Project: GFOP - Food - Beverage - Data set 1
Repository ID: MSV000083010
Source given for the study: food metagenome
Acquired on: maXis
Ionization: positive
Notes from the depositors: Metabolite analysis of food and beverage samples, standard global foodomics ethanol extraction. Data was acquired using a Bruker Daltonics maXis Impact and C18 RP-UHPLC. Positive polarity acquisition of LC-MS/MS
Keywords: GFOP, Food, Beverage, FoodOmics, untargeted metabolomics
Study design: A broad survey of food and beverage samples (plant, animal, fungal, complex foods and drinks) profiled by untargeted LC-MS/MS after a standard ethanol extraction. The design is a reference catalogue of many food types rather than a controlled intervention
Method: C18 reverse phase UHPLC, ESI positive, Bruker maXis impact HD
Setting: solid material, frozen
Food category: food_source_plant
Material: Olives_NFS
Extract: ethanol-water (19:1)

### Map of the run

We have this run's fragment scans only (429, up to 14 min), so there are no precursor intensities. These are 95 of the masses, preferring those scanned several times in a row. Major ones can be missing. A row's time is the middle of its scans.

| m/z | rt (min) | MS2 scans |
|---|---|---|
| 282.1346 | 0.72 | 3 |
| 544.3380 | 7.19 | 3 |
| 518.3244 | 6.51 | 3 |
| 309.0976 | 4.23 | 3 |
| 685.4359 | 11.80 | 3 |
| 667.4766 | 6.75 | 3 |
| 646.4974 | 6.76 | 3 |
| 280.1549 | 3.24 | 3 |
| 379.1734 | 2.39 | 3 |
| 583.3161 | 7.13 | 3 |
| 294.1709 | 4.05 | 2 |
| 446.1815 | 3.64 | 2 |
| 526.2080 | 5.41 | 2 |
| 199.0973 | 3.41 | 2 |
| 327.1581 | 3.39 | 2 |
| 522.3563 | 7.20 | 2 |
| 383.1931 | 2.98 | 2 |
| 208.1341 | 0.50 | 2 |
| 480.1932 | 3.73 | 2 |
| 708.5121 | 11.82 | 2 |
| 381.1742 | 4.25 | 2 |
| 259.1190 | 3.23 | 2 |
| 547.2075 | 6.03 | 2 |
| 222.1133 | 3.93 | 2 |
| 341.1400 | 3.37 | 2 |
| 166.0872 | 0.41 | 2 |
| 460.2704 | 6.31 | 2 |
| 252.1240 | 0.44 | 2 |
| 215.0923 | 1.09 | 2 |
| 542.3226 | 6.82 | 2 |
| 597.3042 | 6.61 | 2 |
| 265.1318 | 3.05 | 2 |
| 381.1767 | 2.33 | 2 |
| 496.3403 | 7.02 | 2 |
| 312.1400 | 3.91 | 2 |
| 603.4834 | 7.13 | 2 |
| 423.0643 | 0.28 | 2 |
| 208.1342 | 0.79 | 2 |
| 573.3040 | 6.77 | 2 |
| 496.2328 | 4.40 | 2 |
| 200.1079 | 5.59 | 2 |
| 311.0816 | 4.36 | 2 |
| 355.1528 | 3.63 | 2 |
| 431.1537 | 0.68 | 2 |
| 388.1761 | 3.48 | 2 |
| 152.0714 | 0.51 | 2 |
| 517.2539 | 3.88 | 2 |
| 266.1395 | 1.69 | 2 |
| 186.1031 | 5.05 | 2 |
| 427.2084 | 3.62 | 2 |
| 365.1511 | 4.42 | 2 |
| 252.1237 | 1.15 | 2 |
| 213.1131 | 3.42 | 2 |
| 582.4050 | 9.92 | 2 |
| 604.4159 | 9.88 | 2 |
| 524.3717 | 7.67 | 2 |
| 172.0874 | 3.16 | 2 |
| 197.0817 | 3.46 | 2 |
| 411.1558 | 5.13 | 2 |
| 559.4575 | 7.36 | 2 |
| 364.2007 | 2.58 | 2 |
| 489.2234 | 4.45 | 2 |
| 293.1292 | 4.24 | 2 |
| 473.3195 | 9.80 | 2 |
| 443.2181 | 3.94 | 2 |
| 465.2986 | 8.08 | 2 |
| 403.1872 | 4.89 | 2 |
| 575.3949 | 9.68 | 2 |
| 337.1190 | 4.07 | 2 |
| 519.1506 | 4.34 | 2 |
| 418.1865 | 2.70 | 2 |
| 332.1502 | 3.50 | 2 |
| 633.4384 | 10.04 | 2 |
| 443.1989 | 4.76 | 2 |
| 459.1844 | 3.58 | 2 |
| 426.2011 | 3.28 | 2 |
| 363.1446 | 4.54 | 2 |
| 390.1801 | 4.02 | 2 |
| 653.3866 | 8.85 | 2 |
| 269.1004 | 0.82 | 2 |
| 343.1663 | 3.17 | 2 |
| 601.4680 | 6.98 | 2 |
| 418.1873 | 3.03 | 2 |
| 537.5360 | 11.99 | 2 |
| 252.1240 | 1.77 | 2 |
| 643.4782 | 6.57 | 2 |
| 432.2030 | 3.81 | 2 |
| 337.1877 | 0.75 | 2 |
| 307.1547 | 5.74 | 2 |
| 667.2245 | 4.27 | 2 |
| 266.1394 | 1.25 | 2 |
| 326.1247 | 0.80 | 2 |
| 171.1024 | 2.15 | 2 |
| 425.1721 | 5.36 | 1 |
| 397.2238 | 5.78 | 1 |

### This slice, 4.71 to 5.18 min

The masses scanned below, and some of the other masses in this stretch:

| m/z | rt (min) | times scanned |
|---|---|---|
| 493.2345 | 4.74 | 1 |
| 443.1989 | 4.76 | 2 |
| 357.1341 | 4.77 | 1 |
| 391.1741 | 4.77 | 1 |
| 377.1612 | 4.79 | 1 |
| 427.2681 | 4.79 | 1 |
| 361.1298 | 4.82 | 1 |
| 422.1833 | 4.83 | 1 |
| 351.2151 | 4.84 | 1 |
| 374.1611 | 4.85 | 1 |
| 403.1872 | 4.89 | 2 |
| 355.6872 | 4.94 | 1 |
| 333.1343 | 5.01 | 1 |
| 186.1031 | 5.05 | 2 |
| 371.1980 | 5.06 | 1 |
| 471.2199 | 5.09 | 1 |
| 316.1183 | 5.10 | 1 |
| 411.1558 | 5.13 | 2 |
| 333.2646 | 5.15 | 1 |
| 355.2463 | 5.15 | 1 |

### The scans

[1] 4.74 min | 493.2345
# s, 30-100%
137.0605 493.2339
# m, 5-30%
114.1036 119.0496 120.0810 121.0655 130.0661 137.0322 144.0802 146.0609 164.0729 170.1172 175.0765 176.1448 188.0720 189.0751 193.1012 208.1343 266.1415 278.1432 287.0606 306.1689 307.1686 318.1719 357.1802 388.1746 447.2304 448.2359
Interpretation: Ion formula probably C28H33N2O6+. Estimated probability 0.59.
Peak formulas, by exact mass: 493.2339: C28H33N2O6+ precursor | 447.2304: C27H31N2O4+ (loss of CH2O2) | 318.1719: C18H24NO4+ | 266.1415: C14H20NO4+ | 208.1343: C12H18NO2+ | 188.0720: C11H10NO2+ | 176.1448: C12H18N+ | 175.0765: C11H11O2+ | 146.0609: C9H8NO+ | 130.0661: C9H8N+ | 121.0655: C8H9O+ | 120.0810: C8H10N+ | 119.0496: C8H7O+

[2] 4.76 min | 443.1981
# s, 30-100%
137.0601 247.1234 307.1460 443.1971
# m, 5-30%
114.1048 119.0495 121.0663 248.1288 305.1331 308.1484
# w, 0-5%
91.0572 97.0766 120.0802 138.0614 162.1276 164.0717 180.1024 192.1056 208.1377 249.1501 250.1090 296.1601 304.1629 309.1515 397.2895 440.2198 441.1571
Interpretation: Fragments with one fitting formula: 121.0663 C8H9O+, 97.0766 C5H9N2+.

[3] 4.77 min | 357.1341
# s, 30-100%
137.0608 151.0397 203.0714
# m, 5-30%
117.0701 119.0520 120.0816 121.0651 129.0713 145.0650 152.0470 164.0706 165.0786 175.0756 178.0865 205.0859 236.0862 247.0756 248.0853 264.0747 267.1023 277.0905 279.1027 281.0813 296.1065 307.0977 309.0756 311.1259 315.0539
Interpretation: Fragments with one fitting formula: 129.0713 C10H9+, 120.0816 C8H10N+, 117.0701 C9H9+. Possible markers: 120.0816 (phenylalanine immonium).

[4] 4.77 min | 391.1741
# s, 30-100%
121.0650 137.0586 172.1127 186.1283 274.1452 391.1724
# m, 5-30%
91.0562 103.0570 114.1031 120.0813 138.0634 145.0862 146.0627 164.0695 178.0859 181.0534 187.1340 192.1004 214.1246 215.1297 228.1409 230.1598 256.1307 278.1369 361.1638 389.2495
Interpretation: Neutral losses: CH2O to 361.1638. Fragments with one fitting formula: 172.1127 C12H14N+, 120.0813 C8H10N+, 114.1031 C5H12N3+. Possible markers: 120.0813 (phenylalanine immonium).

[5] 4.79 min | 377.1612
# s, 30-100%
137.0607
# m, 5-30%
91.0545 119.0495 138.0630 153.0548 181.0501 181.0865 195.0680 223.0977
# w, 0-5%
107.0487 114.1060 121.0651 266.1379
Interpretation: Likely formula C20H24O7 ([M+H]+, ion C20H25O7+). Estimated probability 0.81.
Peak formulas, by exact mass: 223.0977: C12H15O4+ | 181.0865: C10H13O3+ | 181.0501: C9H9O4+ | 153.0548: C8H9O3+ | 119.0495: C8H7O+ | 91.0545: C7H7+

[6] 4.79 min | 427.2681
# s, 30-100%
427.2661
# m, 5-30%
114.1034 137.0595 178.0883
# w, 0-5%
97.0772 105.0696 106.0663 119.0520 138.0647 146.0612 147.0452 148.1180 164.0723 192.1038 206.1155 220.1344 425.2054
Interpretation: Fragments with one fitting formula: 106.0663 C7H8N+, 97.0772 C5H9N2+.

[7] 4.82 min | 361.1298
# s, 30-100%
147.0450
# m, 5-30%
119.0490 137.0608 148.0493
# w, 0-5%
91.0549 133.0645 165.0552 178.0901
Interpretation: Ion formula probably C19H21O7+. A better scan would help confirm this. Estimated probability 0.74.
Possible structures (probability): CC=C1C(=O)OC=C(C(=O)OC)C1CC(=O)OCCc1ccc(O)cc1 as [M+H]+ (in silico): 0.06 | COC(=O)C1=COC2COC(O)C2C1CC(=O)OCCc1ccc(O)cc1 as [M+H-H2O]+: 0.04 | none of these: 0.90
Peak formulas, by exact mass: 147.0450: C9H7O2+ | 119.0490: C8H7O+

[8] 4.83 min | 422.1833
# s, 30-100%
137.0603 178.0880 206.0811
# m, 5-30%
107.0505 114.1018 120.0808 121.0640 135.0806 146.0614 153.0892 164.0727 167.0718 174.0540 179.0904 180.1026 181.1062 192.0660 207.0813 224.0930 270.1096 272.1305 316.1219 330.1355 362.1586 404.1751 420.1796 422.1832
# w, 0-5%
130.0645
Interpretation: Likely formula C22H23N5O4 ([M+H]+, ion C22H24N5O4+). Estimated probability 0.80.
Peak formulas, by exact mass: 404.1751: C22H22N5O3+ (loss of H2O) | 330.1355: C19H16N5O+ (loss of C3H8O3) | 316.1219: C18H14N5O+ | 272.1305: C16H18NO3+ | 224.0930: C11H14NO4+ | 207.0813: C15H11O+ | 206.0811: C9H10N4O2+• | 192.0660: C10H10NO3+ | 180.1026: C10H14NO2+ | 178.0880: C10H12NO2+ | 174.0540: C8H6N4O+• | 167.0718: C9H11O3+ | 146.0614: C9H8NO+ | 135.0806: C9H11O+ | 120.0808: C8H10N+ | 107.0505: C7H7O+

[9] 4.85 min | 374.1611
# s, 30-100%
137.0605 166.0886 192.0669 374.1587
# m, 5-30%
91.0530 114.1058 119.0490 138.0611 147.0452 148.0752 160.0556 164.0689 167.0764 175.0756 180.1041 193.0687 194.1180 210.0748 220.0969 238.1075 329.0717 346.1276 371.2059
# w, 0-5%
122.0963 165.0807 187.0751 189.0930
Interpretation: Ion formula probably C20H24NO6+. Another ion of the same compound would help confirm this. Estimated probability 0.78.
Peak formulas, by exact mass: 374.1587: C20H24NO6+ precursor | 194.1180: C11H16NO2+ | 192.0669: C10H10NO3+ | 189.0930: C12H13O2+ | 175.0756: C11H11O2+ | 147.0452: C9H7O2+ | 119.0490: C8H7O+

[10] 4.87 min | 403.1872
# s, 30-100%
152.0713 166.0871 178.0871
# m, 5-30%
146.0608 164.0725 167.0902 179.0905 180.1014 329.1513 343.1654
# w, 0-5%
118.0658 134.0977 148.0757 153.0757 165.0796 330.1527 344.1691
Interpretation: Ion formula probably C21H27N2O6+. Estimated probability 0.77.
Possible structures for C21H26N2O6 [M+H]+ (probability): COC(=O)CCc1c(Cc2[nH]c(C=O)c(C)c2CCC(=O)OC)[nH]c(C=O)c1C: 0.12 | none of these: 0.88
Peak formulas, by exact mass: 329.1513: C18H21N2O4+ (loss of C3H6O2) | 178.0871: C10H12NO2+ | 166.0871: C9H12NO2+ | 164.0725: C9H10NO2+ | 152.0713: C8H10NO2+ | 146.0608: C9H8NO+ | 118.0658: C8H8N+

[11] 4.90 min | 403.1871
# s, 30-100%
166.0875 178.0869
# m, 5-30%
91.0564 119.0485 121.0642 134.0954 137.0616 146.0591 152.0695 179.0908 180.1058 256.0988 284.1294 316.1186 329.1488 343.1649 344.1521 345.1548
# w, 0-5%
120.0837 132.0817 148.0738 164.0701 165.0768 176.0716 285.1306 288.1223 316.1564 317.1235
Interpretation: Ion formula probably C21H27N2O6+. Estimated probability 0.77.
Possible structures for C21H26N2O6 [M+H]+ (probability): COC(=O)CCc1c(Cc2[nH]c(C=O)c(C)c2CCC(=O)OC)[nH]c(C=O)c1C: 0.11 | none of these: 0.89
Peak formulas, by exact mass: 344.1521: C19H22NO5+ (loss of C2H5NO) | 316.1564: C18H22NO4+ (loss of C3H5NO2) | 316.1186: C17H18NO5+ (loss of C4H9NO) | 284.1294: C17H18NO3+ | 256.0988: C15H14NO3+ | 178.0869: C10H12NO2+ | 176.0716: C10H10NO2+ | 166.0875: C9H12NO2+ | 165.0768: C6H13O5+

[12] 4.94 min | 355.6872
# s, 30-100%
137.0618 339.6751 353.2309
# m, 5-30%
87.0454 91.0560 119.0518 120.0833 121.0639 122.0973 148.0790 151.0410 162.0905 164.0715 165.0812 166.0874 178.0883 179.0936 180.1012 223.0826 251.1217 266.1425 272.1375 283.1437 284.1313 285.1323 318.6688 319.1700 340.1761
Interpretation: Fragments with one fitting formula: 122.0973 C8H12N+, 87.0454 C4H7O2+.

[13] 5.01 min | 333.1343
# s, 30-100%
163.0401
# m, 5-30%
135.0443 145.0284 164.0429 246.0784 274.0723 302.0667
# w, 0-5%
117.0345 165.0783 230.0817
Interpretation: Likely formula C18H20O6 ([M+H]+, ion C18H21O6+). Estimated probability 0.81.
Peak formulas, by exact mass: 163.0401: C9H7O3+ | 145.0284: C9H5O2+ | 135.0443: C8H7O2+ | 117.0345: C8H5O+

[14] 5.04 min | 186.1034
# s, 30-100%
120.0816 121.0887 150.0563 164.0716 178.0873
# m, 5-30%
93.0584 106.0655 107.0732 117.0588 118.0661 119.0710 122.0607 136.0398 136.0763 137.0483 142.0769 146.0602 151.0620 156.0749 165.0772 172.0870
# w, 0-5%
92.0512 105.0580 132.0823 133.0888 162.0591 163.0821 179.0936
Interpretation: Fragments with one fitting formula: 118.0661 C8H8N+, 106.0655 C7H8N+.

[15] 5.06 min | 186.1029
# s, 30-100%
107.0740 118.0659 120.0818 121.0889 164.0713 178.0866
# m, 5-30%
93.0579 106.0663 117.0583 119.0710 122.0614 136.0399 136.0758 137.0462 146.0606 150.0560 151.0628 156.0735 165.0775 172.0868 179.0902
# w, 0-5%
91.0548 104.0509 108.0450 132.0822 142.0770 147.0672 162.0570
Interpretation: Fragments with one fitting formula: 120.0818 C8H10N+, 118.0659 C8H8N+, 106.0663 C7H8N+. Possible markers: 120.0818 (phenylalanine immonium).

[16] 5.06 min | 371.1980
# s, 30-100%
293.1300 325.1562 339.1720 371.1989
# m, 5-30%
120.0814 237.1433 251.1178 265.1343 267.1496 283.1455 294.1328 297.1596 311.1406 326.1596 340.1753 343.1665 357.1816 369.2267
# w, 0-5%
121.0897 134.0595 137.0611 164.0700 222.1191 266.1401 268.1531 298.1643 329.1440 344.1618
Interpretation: Ion formula probably C21H27N2O4+. Estimated probability 0.83.
Peak formulas, by exact mass: 371.1989: C21H27N2O4+ precursor | 357.1816: C20H25N2O4+ (loss of CH2) | 343.1665: C19H23N2O4+ (loss of C2H4) | 339.1720: C20H23N2O3+ (loss of CH4O) | 325.1562: C19H21N2O3+ (loss of C2H6O) | 311.1406: C18H19N2O3+ (loss of C3H8O) | 293.1300: C18H17N2O2+ | 283.1455: C17H19N2O2+ (loss of C4H8O2) | 267.1496: C17H19N2O+ | 265.1343: C17H17N2O+ | 251.1178: C13H17NO4+• | 120.0814: C8H10N+

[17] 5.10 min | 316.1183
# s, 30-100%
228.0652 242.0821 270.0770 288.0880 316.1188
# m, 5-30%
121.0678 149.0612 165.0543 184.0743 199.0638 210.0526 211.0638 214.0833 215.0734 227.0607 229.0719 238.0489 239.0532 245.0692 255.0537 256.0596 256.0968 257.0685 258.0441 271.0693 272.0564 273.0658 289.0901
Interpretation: Likely formula C17H17NO5 ([M+H]+, ion C17H18NO5+). Estimated probability 0.82.
Peak formulas, by exact mass: 316.1188: C17H18NO5+ precursor | 288.0880: C15H14NO5+ (loss of C2H4) | 273.0658: C14H11NO5+• | 272.0564: C14H10NO5+ (loss of C3H8) | 270.0770: C15H12NO4+ (loss of C2H6O) | 255.0537: C14H9NO4+• | 242.0821: C14H12NO3+ (loss of C3H6O2) | 215.0734: C16H9N+• | 210.0526: C10H10O5+• | 199.0638: C12H9NO2+• | 149.0612: C9H9O2+

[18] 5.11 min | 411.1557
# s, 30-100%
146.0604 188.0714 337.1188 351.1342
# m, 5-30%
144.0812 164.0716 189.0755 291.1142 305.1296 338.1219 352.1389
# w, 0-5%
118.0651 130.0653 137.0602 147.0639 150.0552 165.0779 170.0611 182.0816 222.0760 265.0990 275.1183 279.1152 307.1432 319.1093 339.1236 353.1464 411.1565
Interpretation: Ion formula C22H23N2O6+; adduct and structure open. Estimated probability 0.95.
Peak formulas, by exact mass: 411.1565: C22H23N2O6+ precursor | 351.1342: C20H19N2O4+ (loss of C2H4O2) | 337.1188: C19H17N2O4+ (loss of C3H6O2) | 305.1296: C19H17N2O2+ | 291.1142: C18H15N2O2+ | 188.0714: C11H10NO2+ | 164.0716: C9H10NO2+ | 146.0604: C9H8NO+ | 144.0812: C10H10N+ | 118.0651: C8H8N+

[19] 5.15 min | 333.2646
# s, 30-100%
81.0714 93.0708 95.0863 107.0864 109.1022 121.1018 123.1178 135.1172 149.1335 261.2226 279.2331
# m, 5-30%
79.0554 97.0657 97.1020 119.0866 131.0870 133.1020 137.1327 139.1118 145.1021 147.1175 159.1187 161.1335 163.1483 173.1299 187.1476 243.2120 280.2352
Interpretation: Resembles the [M+H]+ spectrum of 8-hydroxy-8-(3-octyloxiran-2-yl)octanoic acid (CCCCCCCCC1OC1C(O)CCCCCCC(=O)O, m/z 315.2530); the precursor differs by +H2O. Ion formula C18H37O5+. The link is tentative.
Peak formulas, by exact mass: 279.2331: C18H31O2+ (loss of 3 H2O) | 261.2226: C18H29O+ | 243.2120: C18H27+ | 161.1335: C12H17+ | 159.1187: C12H15+ | 149.1335: C11H17+ | 147.1175: C11H15+ | 139.1118: C9H15O+ | 137.1327: C10H17+ | 135.1172: C10H15+ | 131.0870: C10H11+ | 123.1178: C9H15+ | 121.1018: C9H13+ | 119.0866: C9H11+ | 109.1022: C8H13+ | 107.0864: C8H11+ | 97.1020: C7H13+ | 97.0657: C6H9O+ | 95.0863: C7H11+ | 93.0708: C7H9+ | 79.0554: C6H7+

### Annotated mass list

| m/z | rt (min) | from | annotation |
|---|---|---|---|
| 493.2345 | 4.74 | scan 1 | tentatively C28H33N2O6+ |
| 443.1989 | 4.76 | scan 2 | unassigned |
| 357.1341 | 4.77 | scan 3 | unassigned |
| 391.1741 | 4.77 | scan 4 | unassigned |
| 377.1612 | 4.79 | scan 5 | probably C20H24O7 [M+H]+ |
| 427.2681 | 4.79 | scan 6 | unassigned |
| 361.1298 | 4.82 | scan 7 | tentatively C19H21O7+ |
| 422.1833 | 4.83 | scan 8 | probably C22H23N5O4 [M+H]+ |
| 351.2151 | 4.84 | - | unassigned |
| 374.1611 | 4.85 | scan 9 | tentatively C20H24NO6+ |
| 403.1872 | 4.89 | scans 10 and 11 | tentatively C21H27N2O6+ |
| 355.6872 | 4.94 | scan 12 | unassigned |
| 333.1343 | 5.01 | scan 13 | probably C18H20O6 [M+H]+ |
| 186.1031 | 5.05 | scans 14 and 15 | unassigned |
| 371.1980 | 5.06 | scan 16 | tentatively C21H27N2O4+ |
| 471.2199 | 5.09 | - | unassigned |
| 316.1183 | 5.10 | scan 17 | probably C17H17NO5 [M+H]+ |
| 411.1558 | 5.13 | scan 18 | C22H23N2O6+ |
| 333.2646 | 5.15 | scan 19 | C18H37O5+ |
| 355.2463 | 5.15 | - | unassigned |